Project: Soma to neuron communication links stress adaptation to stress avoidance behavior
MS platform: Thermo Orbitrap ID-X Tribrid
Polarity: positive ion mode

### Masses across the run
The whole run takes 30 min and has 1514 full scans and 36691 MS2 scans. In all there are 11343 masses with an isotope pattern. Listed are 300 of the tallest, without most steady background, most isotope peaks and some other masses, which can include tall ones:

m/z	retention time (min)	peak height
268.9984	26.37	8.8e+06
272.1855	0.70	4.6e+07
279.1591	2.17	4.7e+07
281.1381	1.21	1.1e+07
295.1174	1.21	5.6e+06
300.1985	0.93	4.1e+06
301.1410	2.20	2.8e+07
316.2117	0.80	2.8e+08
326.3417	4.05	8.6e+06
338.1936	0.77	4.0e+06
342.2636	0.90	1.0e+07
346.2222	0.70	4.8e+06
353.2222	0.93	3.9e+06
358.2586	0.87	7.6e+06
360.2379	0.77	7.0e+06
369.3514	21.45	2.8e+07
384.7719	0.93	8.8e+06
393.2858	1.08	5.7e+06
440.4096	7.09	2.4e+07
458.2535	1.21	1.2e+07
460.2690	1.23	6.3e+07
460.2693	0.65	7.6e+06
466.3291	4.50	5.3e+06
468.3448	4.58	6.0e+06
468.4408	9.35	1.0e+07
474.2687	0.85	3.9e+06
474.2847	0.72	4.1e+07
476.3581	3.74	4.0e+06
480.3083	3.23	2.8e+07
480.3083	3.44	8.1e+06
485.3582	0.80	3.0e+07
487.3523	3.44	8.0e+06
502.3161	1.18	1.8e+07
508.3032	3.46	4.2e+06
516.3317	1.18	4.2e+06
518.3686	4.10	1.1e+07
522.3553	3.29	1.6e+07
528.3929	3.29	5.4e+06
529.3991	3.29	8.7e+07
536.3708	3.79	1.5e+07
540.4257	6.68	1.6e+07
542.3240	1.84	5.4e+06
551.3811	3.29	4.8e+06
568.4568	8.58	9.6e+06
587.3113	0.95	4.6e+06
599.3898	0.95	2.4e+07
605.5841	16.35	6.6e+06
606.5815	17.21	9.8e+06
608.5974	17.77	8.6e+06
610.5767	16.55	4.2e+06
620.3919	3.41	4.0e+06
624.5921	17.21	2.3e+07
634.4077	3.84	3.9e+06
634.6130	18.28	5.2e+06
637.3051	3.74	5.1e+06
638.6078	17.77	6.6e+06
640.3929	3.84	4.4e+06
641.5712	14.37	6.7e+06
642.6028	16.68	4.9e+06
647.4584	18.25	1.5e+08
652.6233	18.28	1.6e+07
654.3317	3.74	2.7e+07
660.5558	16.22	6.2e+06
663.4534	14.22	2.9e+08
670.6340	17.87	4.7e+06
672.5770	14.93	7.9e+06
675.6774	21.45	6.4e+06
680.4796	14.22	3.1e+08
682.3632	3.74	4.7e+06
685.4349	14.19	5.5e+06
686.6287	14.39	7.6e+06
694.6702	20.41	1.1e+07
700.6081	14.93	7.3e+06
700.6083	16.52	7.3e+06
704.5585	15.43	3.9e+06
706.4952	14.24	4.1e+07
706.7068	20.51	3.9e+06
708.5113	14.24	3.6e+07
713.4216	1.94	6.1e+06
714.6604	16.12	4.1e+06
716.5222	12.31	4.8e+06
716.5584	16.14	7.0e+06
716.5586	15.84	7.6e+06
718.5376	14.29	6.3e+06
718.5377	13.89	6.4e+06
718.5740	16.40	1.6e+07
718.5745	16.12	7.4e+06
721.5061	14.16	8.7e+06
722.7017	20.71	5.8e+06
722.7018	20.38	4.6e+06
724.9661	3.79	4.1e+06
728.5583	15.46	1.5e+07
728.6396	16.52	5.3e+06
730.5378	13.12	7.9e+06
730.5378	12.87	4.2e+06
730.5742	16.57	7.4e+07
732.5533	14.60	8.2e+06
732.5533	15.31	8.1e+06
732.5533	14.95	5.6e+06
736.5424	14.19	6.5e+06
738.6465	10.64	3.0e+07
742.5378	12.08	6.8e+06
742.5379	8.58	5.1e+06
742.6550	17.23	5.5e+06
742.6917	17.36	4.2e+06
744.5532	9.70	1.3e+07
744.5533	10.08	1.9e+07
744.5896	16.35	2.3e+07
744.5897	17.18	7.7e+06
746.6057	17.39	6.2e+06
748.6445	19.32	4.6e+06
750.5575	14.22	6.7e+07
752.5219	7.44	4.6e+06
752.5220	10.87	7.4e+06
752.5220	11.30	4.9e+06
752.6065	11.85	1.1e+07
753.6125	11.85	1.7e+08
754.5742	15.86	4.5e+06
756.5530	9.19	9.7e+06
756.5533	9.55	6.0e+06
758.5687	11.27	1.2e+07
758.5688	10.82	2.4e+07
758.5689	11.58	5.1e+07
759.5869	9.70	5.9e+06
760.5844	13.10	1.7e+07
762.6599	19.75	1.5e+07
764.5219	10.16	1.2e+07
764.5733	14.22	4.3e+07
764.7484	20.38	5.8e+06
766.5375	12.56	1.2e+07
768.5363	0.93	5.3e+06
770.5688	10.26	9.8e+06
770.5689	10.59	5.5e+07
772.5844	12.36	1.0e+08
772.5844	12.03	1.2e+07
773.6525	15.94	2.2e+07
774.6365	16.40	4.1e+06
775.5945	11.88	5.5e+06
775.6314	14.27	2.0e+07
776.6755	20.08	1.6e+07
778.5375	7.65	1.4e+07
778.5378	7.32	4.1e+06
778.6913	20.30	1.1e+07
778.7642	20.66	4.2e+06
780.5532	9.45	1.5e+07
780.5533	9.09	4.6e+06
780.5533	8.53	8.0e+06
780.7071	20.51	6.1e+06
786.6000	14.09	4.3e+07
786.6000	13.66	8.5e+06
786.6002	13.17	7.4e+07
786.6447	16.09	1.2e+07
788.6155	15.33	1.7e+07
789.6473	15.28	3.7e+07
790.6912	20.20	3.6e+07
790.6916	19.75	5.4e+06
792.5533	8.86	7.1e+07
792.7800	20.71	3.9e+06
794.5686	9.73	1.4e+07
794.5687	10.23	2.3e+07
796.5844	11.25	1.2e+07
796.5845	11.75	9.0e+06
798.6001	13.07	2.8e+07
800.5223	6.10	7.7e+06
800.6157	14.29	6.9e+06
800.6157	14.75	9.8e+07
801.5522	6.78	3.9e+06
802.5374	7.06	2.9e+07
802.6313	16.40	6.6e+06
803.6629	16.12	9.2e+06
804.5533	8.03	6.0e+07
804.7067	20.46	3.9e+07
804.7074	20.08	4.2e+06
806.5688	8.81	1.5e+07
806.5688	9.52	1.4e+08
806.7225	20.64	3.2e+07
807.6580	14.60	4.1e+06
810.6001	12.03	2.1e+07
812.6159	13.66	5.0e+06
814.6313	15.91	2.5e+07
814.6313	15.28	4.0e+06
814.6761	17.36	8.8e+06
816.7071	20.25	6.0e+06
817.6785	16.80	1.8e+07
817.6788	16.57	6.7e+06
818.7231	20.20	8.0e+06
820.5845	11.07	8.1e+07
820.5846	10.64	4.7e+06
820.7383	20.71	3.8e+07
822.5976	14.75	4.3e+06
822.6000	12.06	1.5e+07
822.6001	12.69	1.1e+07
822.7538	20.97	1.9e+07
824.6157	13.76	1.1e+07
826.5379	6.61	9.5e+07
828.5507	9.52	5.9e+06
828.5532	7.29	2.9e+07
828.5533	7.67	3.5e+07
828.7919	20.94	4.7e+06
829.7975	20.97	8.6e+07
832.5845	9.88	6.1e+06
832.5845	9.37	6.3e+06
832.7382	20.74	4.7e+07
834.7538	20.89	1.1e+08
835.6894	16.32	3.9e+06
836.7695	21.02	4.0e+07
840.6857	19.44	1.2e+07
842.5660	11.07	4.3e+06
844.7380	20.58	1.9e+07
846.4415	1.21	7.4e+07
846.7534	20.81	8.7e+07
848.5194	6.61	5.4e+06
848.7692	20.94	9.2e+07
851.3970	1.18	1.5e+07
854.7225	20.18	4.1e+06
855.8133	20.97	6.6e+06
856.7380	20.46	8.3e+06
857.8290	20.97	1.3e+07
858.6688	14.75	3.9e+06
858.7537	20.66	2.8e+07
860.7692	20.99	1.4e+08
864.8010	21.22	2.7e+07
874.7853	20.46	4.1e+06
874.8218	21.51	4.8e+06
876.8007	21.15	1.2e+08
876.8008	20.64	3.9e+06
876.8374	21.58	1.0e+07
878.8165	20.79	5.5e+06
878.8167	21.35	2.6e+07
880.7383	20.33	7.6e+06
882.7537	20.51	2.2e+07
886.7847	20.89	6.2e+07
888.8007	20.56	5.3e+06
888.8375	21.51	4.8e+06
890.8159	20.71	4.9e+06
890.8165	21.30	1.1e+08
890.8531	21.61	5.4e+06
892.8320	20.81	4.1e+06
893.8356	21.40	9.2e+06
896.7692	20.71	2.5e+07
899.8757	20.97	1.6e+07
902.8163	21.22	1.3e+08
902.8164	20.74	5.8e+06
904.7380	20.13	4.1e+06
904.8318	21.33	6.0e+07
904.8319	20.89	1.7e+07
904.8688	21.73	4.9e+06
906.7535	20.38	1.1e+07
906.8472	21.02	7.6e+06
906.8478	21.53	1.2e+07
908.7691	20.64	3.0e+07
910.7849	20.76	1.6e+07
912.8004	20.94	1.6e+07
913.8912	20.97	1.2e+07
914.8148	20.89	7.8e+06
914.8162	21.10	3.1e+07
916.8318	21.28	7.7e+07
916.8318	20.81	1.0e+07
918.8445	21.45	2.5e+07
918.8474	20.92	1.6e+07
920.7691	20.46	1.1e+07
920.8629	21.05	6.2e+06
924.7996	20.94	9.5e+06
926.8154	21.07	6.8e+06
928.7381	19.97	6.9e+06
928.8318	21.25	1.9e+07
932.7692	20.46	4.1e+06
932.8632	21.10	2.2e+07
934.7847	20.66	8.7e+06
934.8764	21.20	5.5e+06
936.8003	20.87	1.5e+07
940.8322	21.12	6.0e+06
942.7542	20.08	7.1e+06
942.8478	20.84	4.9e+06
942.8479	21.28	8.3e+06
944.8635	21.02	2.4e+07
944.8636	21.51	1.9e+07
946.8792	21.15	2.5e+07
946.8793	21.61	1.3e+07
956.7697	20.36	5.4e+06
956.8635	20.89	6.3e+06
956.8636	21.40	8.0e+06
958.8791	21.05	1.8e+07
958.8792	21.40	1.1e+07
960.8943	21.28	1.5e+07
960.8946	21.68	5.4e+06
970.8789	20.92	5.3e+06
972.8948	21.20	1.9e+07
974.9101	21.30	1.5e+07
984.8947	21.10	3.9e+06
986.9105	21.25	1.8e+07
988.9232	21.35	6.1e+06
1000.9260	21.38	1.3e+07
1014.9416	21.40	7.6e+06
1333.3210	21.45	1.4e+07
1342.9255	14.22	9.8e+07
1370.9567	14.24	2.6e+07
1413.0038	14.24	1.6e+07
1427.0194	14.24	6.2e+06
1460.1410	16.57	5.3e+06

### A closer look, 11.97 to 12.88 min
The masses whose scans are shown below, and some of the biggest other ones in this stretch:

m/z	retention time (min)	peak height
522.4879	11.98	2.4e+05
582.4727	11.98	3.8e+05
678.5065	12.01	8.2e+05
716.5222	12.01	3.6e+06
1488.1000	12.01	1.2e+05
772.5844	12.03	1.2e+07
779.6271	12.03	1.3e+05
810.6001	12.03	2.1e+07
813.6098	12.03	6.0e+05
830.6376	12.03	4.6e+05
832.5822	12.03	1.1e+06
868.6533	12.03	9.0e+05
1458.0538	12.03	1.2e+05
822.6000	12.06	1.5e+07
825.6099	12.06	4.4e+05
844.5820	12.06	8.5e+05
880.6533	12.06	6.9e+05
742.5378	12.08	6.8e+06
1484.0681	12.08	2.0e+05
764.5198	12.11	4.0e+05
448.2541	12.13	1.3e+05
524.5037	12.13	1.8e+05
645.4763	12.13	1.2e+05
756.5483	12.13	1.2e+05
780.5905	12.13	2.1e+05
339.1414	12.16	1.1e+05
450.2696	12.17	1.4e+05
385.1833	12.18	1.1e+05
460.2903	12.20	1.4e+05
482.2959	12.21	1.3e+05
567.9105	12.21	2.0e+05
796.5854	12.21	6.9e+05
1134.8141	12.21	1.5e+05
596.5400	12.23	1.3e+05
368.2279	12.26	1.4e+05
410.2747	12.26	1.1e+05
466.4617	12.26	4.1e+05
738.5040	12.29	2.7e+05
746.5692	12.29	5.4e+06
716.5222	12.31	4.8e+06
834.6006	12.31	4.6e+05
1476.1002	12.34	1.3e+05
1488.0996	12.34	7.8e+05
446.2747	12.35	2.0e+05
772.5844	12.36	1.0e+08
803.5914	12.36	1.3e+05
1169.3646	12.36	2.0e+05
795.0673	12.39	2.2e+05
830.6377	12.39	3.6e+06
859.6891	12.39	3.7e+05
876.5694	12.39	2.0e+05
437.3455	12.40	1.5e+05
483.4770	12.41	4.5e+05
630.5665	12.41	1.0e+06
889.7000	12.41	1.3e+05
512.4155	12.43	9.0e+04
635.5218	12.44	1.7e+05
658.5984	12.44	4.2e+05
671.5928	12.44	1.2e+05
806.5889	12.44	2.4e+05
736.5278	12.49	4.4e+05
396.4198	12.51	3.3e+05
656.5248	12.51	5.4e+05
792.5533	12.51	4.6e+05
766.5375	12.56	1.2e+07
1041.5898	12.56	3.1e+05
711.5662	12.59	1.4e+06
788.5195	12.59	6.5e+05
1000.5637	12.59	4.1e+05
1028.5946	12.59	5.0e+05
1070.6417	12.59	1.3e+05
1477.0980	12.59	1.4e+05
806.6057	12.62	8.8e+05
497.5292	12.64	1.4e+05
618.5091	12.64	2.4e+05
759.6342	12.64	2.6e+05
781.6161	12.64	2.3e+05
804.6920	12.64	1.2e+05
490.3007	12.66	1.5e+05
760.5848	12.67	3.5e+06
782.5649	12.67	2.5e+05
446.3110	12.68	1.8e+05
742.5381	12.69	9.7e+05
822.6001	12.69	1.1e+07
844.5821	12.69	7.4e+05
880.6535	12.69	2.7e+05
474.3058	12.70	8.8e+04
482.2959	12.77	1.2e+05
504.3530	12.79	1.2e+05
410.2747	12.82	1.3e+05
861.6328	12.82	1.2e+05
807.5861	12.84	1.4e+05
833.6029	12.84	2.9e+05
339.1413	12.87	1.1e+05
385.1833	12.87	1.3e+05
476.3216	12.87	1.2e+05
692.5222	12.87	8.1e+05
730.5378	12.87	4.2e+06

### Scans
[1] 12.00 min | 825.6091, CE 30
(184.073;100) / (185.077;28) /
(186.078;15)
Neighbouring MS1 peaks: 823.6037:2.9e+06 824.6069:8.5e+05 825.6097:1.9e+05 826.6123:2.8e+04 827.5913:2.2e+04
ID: Ion formula probably C44H87N2NaO8P+. This ion alone may not settle the call.

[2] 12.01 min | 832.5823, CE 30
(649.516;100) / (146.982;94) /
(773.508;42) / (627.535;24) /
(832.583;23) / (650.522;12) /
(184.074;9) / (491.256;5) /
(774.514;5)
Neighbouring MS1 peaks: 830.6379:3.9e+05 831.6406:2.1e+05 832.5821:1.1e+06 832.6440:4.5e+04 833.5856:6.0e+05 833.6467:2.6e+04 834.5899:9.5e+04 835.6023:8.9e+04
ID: C46H84NNaO8P+; most likely C46H84NO8P as [M+Na]+. No structure assigned. Likely class: Glycerophospholipids.
Fragment ions: 146.982 = C2H5NaO4P+; 627.535 = C41H71O4+; 773.508 = C43H75NaO8P+ (loss of C3H9N); 832.583 = C46H84NNaO8P+ precursor

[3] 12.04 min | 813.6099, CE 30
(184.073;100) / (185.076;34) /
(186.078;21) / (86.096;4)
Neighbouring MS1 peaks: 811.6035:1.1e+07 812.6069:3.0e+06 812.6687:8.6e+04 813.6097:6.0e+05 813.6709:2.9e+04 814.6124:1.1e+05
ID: Ion formula probably C45H86N2O8P+.
Fragment ions: 86.096 = C5H12N+; 184.073 = C5H15NO4P+

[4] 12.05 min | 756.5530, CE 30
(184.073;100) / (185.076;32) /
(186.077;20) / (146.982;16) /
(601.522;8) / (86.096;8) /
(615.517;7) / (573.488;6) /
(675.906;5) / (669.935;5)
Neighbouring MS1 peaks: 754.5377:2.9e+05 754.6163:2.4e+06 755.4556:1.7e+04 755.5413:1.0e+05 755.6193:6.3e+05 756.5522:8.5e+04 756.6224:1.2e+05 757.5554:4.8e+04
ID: Likely the lipid PC 34:3 (C42H78NO8P, [M+H]+). This scan alone may not settle the call. The spectrum may be mixed.
Fragment ions: 86.096 = C5H12N+; 184.073 = C5H15NO4P+; 573.488 = C37H65O4+

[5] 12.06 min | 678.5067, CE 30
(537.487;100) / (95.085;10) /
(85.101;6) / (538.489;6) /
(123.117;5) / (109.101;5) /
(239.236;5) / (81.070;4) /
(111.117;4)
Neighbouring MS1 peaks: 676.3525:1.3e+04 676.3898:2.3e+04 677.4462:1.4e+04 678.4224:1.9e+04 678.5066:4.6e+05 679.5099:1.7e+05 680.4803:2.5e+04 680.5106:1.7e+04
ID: [M+H]+ of PE 31:0, C36H72NO8P (rule-based lipid annotation). Sum composition; the individual chains are not resolved.
Fragment ions: 81.070 = C6H9+; 85.101 = C6H13+; 95.085 = C7H11+; 109.101 = C8H13+; 111.117 = C8H15+; 123.117 = C9H15+; 239.236 = C16H31O+; 537.487 = C34H65O4+

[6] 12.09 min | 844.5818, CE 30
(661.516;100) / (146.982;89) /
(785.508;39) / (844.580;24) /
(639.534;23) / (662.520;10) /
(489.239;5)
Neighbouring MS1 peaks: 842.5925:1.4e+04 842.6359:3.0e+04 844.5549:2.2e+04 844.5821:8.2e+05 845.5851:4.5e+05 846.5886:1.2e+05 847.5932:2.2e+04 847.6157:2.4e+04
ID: C47H84NNaO8P+; most likely C47H84NO8P as [M+Na]+. No structure assigned. Likely class: Glycerophospholipids.
Fragment ions: 146.982 = C2H5NaO4P+; 639.534 = C42H71O4+; 785.508 = C44H75NaO8P+ (loss of C3H9N); 844.580 = C47H84NNaO8P+ precursor

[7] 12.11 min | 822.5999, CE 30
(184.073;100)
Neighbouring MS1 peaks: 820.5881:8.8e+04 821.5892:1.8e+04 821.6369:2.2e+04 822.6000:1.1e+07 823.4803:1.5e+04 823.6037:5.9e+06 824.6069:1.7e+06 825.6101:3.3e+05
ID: Appears at about the same time as scan 6, and together they fit one molecule, C47H84NO8P, as [M+Na]+ there and [M+H]+ here. The ion is then C47H85NO8P+.
Fragment ions: 184.073 = C5H15NO4P+

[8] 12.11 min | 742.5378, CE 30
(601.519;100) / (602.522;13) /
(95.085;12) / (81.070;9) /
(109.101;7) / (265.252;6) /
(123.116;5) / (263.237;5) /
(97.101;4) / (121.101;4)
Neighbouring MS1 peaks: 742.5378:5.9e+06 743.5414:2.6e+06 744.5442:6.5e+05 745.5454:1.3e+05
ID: Lipid: PE 36:3 (C41H76NO8P, [M+H]+). Sum composition; the individual chains are not resolved.
Fragment ions: 81.070 = C6H9+; 95.085 = C7H11+; 97.101 = C7H13+; 109.101 = C8H13+; 121.101 = C9H13+; 123.116 = C9H15+; 263.237 = C18H31O+; 265.252 = C18H33O+; 601.519 = C39H69O4+

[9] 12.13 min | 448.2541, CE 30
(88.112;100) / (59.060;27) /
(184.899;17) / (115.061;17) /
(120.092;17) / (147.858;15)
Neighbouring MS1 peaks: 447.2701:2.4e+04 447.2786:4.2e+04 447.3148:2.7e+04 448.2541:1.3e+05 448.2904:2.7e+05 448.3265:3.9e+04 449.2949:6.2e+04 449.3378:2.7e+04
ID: Fragments with one fitting formula: 88.112 C5H14N+, 59.060 C2H7N2+. No confident formula. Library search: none. The spectrum may be mixed.

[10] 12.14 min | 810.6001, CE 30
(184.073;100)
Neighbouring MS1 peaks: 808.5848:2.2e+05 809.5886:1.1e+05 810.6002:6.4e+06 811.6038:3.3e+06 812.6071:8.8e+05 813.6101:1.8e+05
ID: C46H85NO8P+; most likely C46H84NO8P as [M+H]+. No structure assigned. Likely class: Glycerophospholipids.
Fragment ions: 184.073 = C5H15NO4P+

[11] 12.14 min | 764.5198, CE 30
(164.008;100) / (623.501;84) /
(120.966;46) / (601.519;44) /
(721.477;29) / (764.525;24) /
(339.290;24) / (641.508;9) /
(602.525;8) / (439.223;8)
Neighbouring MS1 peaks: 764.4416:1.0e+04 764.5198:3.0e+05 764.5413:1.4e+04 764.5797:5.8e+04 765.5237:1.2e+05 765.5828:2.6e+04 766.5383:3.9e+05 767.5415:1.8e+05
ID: C41H76NNaO8P+; most likely C41H76NO8P as [M+Na]+. No structure assigned. Likely class: Glycerophospholipids.
Fragment ions: 164.008 = C2H8NNaO4P+; 339.290 = C22H38NNa+•; 439.223 = C23H36O6P+; 601.519 = C39H69O4+; 721.477 = C39H71NaO8P+ (loss of C2H5N); 764.525 = C41H76NNaO8P+ precursor

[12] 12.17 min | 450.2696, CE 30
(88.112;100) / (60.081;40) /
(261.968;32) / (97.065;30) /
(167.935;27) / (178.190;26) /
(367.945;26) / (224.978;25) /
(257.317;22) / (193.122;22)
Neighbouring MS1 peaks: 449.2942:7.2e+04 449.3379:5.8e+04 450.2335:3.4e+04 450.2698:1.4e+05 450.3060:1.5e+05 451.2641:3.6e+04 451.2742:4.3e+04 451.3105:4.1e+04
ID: Fragments with one fitting formula: 97.065 C6H9O+, 88.112 C5H14N+, 60.081 C3H10N+. No confident formula. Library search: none. The spectrum may be mixed.

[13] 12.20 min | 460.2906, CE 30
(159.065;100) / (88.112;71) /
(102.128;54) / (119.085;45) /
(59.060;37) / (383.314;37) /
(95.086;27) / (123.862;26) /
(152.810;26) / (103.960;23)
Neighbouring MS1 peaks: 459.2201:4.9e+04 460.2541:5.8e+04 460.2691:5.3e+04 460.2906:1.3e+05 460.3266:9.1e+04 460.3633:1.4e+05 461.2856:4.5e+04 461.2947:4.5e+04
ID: Formula candidates: C23H42NO8+ 0.61. If C23H42NO8+: fragments: 159.065 C7H11O4+, 119.085 C9H11+, 95.086 C7H11+. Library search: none. The spectrum may be mixed.

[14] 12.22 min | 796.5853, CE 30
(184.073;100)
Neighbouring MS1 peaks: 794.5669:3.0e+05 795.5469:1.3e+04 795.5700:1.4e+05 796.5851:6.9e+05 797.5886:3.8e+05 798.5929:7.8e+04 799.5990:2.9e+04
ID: Composition C45H83NO8P+; not identified further. Likely class: Glycerophospholipids.
Fragment ions: 184.073 = C5H15NO4P+

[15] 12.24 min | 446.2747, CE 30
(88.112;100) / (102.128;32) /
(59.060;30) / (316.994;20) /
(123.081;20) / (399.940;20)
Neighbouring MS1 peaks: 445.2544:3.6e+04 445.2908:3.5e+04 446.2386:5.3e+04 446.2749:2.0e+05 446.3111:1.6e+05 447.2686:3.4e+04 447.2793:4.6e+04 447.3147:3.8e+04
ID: Fragments with one fitting formula: 88.112 C5H14N+, 59.060 C2H7N2+. No confident formula. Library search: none. The spectrum may be mixed.

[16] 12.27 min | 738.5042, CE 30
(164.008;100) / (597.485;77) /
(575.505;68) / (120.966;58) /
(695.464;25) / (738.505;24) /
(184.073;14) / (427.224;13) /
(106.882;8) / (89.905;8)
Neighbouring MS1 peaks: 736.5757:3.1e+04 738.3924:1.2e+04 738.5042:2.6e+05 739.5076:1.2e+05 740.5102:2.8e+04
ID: Composition C39H74NNaO8P+; not identified further. Likely class: Glycerophospholipids.
Fragment ions: 164.008 = C2H8NNaO4P+; 427.224 = C22H36O6P+; 738.505 = C39H74NNaO8P+ precursor

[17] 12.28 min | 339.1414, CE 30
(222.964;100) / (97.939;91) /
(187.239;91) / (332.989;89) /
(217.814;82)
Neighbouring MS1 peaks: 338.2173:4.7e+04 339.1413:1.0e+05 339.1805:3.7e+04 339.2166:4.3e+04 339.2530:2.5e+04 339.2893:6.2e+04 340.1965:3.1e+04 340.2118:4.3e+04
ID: Ion formula probably C15H24NaO7+. This ion alone may not settle the call. Much of the strong signal is not assigned to this ion. The spectrum may be mixed.

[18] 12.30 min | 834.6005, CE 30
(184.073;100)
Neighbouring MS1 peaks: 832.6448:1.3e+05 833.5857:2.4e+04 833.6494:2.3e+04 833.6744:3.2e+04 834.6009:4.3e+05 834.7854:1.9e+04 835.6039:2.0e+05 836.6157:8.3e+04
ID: Lipid PC 40:6 (C48H84NO8P, [M+H]+); chains and positions are not fixed.
Fragment ions: 184.073 = C5H15NO4P+

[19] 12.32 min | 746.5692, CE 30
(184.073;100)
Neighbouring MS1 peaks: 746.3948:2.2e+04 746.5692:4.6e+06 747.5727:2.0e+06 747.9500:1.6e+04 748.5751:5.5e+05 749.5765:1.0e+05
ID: C41H81NO8P+; most likely C41H80NO8P as [M+H]+. No structure assigned. Likely class: Glycerophospholipids.
Fragment ions: 184.073 = C5H15NO4P+

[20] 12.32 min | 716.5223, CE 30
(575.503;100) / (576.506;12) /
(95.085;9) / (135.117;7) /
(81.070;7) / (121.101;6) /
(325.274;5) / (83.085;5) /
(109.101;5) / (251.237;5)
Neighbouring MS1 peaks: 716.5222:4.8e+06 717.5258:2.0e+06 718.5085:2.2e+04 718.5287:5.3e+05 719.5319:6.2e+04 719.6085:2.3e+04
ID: [M+H]+ of PE 34:2, C39H74NO8P (rule-based lipid annotation). Only the total of carbons and double bonds is known.
Fragment ions: 81.070 = C6H9+; 83.085 = C6H11+; 95.085 = C7H11+; 109.101 = C8H13+; 121.101 = C9H13+; 135.117 = C10H15+; 251.237 = C17H31O+; 325.274 = C20H37O3+; 575.503 = C37H67O4+

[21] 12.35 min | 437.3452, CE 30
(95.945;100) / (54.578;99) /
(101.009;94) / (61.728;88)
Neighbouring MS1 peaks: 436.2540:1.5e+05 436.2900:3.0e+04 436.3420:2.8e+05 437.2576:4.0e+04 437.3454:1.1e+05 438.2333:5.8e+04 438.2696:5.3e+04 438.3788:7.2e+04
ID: Ion formula probably C26H46NO4+. The selected precursor is its M+1 isotope peak.

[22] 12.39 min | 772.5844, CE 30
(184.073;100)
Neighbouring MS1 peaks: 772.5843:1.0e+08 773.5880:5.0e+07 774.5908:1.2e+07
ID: C43H83NO8P+; most likely C43H82NO8P as [M+H]+. No structure assigned. Likely class: Glycerophospholipids.
Fragment ions: 184.073 = C5H15NO4P+

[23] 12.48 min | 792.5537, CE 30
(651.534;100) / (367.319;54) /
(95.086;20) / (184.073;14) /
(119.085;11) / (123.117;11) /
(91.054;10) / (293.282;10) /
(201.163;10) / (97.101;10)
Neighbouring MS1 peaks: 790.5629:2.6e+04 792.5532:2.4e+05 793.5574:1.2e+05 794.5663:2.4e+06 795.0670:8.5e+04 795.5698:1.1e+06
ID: Composition C45H79NO8P+; not identified further. Likely class: Glycerophospholipids.
Fragment ions: 91.054 = C7H7+; 95.086 = C7H11+; 97.101 = C7H13+; 119.085 = C9H11+; 123.117 = C9H15+; 184.073 = C5H15NO4P+; 201.163 = C15H21+; 651.534 = C43H71O4+

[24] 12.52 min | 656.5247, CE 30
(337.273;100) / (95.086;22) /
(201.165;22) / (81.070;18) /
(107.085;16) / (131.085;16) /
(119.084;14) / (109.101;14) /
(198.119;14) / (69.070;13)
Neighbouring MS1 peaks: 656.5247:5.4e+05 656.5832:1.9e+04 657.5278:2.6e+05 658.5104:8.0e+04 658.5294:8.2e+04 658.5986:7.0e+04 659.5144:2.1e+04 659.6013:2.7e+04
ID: Composition C41H70NO5+; not identified further. Likely class: Glycerolipids.
Fragment ions: 69.070 = C5H9+; 81.070 = C6H9+; 95.086 = C7H11+; 107.085 = C8H11+; 109.101 = C8H13+; 119.084 = C9H11+; 131.085 = C10H11+; 337.273 = C21H37O3+

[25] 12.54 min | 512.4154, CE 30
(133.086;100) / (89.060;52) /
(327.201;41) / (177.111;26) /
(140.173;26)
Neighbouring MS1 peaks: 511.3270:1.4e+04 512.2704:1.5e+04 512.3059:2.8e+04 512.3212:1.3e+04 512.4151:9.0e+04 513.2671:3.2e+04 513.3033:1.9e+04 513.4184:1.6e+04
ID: C26H58NO8+; most likely C26H54O8 as [M+NH4]+. No structure assigned. Likely class: Organooxygen compounds.
Possible structures for C26H54O8 [M+NH4]+ (probability): Dodecylheptaglycol, CCCCCCCCCCCCOCCOCCOCCOCCOCCOCCOCCO 0.28; CCCCCCCCCCC(C)OCCOCCOCCOCCOCCOCCOCCO (in silico) 0.05; something else 0.67
Fragment ions: 89.060 = C4H9O2+; 133.086 = C6H13O3+; 177.111 = C8H17O4+; 327.201 = C14H31O8+

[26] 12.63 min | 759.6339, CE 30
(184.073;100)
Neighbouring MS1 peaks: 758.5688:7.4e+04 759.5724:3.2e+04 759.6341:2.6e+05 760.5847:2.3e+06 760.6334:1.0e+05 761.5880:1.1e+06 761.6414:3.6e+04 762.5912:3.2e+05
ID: Lipid SM 38:1;O2 (C43H87N2O6P, [M+H]+); chains and positions are not fixed.
Fragment ions: 184.073 = C5H15NO4P+

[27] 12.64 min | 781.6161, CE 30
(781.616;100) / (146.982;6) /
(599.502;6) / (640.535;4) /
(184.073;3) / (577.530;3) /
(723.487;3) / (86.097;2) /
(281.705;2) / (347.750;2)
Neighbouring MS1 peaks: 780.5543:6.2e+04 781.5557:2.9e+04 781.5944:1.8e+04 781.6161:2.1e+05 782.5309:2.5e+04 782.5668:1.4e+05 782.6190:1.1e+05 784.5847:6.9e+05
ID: Elutes with scan 26, and together they fit one molecule, C43H87N2O6P, as [M+H]+ there and [M+Na]+ here. Tentatively the lipid SM 38:1;O2 (C43H87N2O6P, [M+Na]+).

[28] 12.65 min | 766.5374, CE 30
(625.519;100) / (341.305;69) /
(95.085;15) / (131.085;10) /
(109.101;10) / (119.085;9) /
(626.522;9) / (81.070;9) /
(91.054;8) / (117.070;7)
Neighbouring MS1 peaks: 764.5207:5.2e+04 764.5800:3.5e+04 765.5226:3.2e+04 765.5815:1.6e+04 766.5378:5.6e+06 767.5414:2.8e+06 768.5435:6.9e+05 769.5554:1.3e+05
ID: phosphatidylethanolamine; PE 38:5; C43H76NO8P; [M+H]+.
Fragment ions: 81.070 = C6H9+; 91.054 = C7H7+; 95.085 = C7H11+; 109.101 = C8H13+; 117.070 = C9H9+; 119.085 = C9H11+; 131.085 = C10H11+; 341.305 = C21H41O3+; 625.519 = C41H69O4+

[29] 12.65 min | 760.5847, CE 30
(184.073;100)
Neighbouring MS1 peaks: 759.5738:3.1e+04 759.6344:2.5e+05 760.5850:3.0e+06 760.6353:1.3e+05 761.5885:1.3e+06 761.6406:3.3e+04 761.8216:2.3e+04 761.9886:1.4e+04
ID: C42H83NO8P+; most likely C42H82NO8P as [M+H]+. No structure assigned. Likely class: Glycerophospholipids.
Fragment ions: 184.073 = C5H15NO4P+

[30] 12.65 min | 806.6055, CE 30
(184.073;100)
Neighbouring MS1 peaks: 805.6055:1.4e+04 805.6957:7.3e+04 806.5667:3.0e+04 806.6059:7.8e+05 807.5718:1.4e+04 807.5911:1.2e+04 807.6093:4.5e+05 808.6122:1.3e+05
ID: Composition C47H85NO7P+; not identified further. Likely class: Glycerophospholipids.
Fragment ions: 184.073 = C5H15NO4P+

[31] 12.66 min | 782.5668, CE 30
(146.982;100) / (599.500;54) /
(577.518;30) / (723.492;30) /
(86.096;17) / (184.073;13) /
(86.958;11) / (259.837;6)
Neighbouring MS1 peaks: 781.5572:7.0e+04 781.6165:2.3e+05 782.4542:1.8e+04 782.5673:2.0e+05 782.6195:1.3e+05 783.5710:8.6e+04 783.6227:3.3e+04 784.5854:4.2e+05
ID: Lipid PC 34:1 (C42H82NO8P, [M+Na]+); chains and positions are not fixed.
Fragment ions: 86.096 = C5H12N+; 146.982 = C2H5NaO4P+; 577.518 = C37H69O4+; 599.500 = C37H68NaO4+; 723.492 = C39H73NaO8P+ (loss of C3H9N)

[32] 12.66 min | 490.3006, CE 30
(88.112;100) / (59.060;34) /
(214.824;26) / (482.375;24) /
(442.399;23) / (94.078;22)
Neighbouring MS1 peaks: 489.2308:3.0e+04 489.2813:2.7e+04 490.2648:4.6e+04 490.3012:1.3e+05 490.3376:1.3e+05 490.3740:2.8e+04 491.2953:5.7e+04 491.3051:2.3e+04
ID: Fragments with one fitting formula: 88.112 C5H14N+, 59.060 C2H7N2+. No confident formula. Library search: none. The spectrum may be mixed.

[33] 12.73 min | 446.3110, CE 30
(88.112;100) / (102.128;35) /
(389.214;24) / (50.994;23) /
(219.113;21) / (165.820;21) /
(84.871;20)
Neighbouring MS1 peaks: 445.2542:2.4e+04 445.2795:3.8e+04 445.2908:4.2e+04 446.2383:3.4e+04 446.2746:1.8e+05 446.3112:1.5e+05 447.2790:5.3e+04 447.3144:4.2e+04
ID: Fragments with one fitting formula: 102.128 C6H16N+, 88.112 C5H14N+. Formula candidates: C23H44NO7+ 0.25. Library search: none. The spectrum may be mixed.

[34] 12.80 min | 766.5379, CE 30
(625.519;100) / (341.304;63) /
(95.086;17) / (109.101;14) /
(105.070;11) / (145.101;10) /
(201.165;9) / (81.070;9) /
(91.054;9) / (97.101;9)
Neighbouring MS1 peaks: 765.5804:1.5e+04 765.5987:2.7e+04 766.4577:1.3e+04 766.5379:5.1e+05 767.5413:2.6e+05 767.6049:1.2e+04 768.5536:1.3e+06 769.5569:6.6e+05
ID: Composition C43H77NO8P+; not identified further. Likely class: Glycerophospholipids.
Fragment ions: 81.070 = C6H9+; 91.054 = C7H7+; 95.086 = C7H11+; 97.101 = C7H13+; 105.070 = C8H9+; 109.101 = C8H13+; 145.101 = C11H13+; 341.304 = C21H41O3+; 625.519 = C41H69O4+

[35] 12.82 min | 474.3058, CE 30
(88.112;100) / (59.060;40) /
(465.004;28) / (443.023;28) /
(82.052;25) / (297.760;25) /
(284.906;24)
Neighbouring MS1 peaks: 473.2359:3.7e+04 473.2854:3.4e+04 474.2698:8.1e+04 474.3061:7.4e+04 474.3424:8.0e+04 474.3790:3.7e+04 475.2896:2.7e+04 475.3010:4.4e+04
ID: Fragments with one fitting formula: 88.112 C5H14N+, 59.060 C2H7N2+. No confident formula. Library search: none. The spectrum may be mixed.

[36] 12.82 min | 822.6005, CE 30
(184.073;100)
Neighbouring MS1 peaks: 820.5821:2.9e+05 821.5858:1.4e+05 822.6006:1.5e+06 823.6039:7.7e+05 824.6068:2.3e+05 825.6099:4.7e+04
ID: Ion formula probably C47H85NO8P+.
Fragment ions: 184.073 = C5H15NO4P+

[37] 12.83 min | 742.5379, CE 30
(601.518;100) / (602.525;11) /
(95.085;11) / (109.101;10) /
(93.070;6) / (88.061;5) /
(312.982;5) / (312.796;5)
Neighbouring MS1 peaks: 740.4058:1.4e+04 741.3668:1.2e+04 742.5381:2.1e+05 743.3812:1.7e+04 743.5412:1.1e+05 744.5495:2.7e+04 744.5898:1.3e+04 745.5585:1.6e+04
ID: Fragments are those of a phosphatidylethanolamine. Mass fits PE 36:3, C41H76NO8P, as [M+H]+.
Fragment ions: 93.070 = C7H9+; 95.085 = C7H11+; 109.101 = C8H13+; 601.518 = C39H69O4+; 602.525 = C35H73NO4P+

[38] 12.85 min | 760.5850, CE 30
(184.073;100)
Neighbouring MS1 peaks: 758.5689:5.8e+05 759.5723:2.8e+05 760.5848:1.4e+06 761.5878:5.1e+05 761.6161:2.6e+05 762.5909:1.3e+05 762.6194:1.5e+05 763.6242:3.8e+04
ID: PC 34:1, C42H82NO8P, [M+H]+; phosphatidylcholine by its class-specific fragments.
Fragment ions: 184.073 = C5H15NO4P+

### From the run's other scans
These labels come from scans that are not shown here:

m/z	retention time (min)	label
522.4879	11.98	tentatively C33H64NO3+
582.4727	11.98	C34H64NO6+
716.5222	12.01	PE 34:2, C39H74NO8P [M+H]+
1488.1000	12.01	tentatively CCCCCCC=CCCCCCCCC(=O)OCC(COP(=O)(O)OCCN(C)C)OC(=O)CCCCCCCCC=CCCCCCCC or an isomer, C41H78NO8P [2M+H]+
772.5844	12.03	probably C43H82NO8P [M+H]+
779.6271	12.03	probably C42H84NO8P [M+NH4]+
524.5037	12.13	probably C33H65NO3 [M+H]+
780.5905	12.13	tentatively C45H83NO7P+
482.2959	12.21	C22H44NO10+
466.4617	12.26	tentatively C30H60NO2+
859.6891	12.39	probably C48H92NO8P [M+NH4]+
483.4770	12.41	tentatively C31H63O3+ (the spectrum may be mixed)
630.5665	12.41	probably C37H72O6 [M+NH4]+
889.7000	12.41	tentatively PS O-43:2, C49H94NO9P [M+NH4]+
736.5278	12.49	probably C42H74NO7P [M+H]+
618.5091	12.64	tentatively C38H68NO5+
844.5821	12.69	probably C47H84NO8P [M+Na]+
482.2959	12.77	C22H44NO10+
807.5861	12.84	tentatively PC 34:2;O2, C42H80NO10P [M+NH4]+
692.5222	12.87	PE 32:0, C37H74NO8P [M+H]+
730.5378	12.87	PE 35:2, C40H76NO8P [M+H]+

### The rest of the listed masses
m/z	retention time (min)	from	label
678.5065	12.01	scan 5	PE 31:0, C36H72NO8P [M+H]+
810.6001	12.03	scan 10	probably C46H84NO8P [M+H]+
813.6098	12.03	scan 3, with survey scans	probably an isotope peak of 810.6001, and not the ion that its scan alone suggests
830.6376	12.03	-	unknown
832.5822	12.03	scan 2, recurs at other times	probably C46H84NO8P [M+Na]+ (perhaps background, or a peak's tail)
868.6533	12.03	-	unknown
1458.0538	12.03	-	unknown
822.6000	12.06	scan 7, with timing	probably [M+H]+ of the molecule that gives 844.5820 (C47H84NO8P)
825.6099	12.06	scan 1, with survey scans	probably an isotope peak of 822.6000, and not the ion that its scan alone suggests
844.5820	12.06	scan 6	probably C47H84NO8P [M+Na]+
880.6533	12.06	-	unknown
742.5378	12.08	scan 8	PE 36:3, C41H76NO8P [M+H]+
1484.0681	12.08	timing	probably [2M+H]+ of the molecule that gives 742.5378 (PE 36:3)
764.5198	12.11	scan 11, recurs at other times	probably C41H76NO8P [M+Na]+ (perhaps background, or a peak's tail)
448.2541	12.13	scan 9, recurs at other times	unknown (perhaps background, or a peak's tail)
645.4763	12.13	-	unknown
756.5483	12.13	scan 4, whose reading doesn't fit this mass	unknown
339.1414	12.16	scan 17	tentatively C15H24NaO7+ (the spectrum may be mixed)
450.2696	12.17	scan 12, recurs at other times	unknown (perhaps background, or a peak's tail)
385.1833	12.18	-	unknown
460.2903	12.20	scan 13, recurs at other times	unknown (perhaps background, or a peak's tail)
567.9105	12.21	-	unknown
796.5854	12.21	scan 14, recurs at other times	C45H83NO8P+ (perhaps background, or a peak's tail)
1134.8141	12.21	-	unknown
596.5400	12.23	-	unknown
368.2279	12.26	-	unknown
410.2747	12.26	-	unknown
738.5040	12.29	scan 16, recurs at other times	C39H74NNaO8P+ (perhaps background, or a peak's tail)
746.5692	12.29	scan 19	probably C41H80NO8P [M+H]+
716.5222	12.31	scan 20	PE 34:2, C39H74NO8P [M+H]+
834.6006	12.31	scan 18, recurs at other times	PC 40:6, C48H84NO8P [M+H]+ (perhaps background, or a peak's tail)
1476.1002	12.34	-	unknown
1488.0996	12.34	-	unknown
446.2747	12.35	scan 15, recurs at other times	unknown (perhaps background, or a peak's tail)
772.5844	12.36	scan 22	probably C43H82NO8P [M+H]+
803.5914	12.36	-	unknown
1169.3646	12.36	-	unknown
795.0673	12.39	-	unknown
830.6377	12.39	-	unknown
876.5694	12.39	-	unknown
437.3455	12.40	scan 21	perhaps an isotope peak of C26H46NO4+
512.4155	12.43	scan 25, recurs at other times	probably C26H54O8 [M+NH4]+ (perhaps background, or a peak's tail)
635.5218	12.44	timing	probably [M+Na]+ of the molecule that gives 630.5665 (C37H72O6)
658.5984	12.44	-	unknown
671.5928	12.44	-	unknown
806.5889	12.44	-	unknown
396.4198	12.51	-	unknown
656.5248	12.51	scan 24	C41H70NO5+
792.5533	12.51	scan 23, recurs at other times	C45H79NO8P+ (perhaps background, or a peak's tail)
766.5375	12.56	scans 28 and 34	PE 38:5, C43H76NO8P [M+H]+
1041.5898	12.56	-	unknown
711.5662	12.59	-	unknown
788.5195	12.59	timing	probably [M+Na]+ of the molecule that gives 766.5375 (PE 38:5)
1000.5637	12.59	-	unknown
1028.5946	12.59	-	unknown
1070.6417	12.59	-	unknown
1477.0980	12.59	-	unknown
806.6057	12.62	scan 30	C47H85NO7P+
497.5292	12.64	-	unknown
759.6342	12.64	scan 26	SM 38:1;O2, C43H87N2O6P [M+H]+
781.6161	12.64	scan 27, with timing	probably [M+Na]+ of the molecule that gives 759.6342 (SM 38:1;O2)
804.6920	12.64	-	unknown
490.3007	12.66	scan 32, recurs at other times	unknown (perhaps background, or a peak's tail)
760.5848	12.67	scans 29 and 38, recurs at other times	PC 34:1, C42H82NO8P [M+H]+ (perhaps background, or a peak's tail)
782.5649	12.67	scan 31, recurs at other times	PC 34:1, C42H82NO8P [M+Na]+ (perhaps background, or a peak's tail)
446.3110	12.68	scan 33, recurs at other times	unknown (perhaps background, or a peak's tail)
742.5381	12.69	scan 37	PE 36:3, C41H76NO8P [M+H]+
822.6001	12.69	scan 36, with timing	probably [M+H]+ of the molecule that gives 844.5821 (C47H84NO8P)
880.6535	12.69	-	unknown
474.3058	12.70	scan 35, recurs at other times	unknown (perhaps background, or a peak's tail)
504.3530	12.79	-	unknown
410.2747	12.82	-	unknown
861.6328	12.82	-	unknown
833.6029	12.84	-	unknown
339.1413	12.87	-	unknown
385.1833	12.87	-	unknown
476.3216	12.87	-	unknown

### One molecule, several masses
- At 12.06 min, 2 masses probably come from one molecule, C47H84NO8P: 844.5820 [M+Na]+ and 822.6000 [M+H]+.
- At 12.08 min, 2 masses probably come from one molecule, PE 36:3 (C41H76NO8P): 742.5378 [M+H]+ and 1484.0681 [2M+H]+.
- At 12.41 min, 2 masses probably come from one molecule, C37H72O6: 630.5665 [M+NH4]+ and 635.5218 [M+Na]+.
- At 12.56 min, 2 masses probably come from one molecule, PE 38:5 (C43H76NO8P): 766.5375 [M+H]+ and 788.5195 [M+Na]+.
- At 12.64 min, 2 masses probably come from one molecule, SM 38:1;O2 (C43H87N2O6P): 759.6342 [M+H]+ and 781.6161 [M+Na]+.
- At 12.69 min, 2 masses probably come from one molecule, C47H84NO8P: 844.5821 [M+Na]+ and 822.6001 [M+H]+.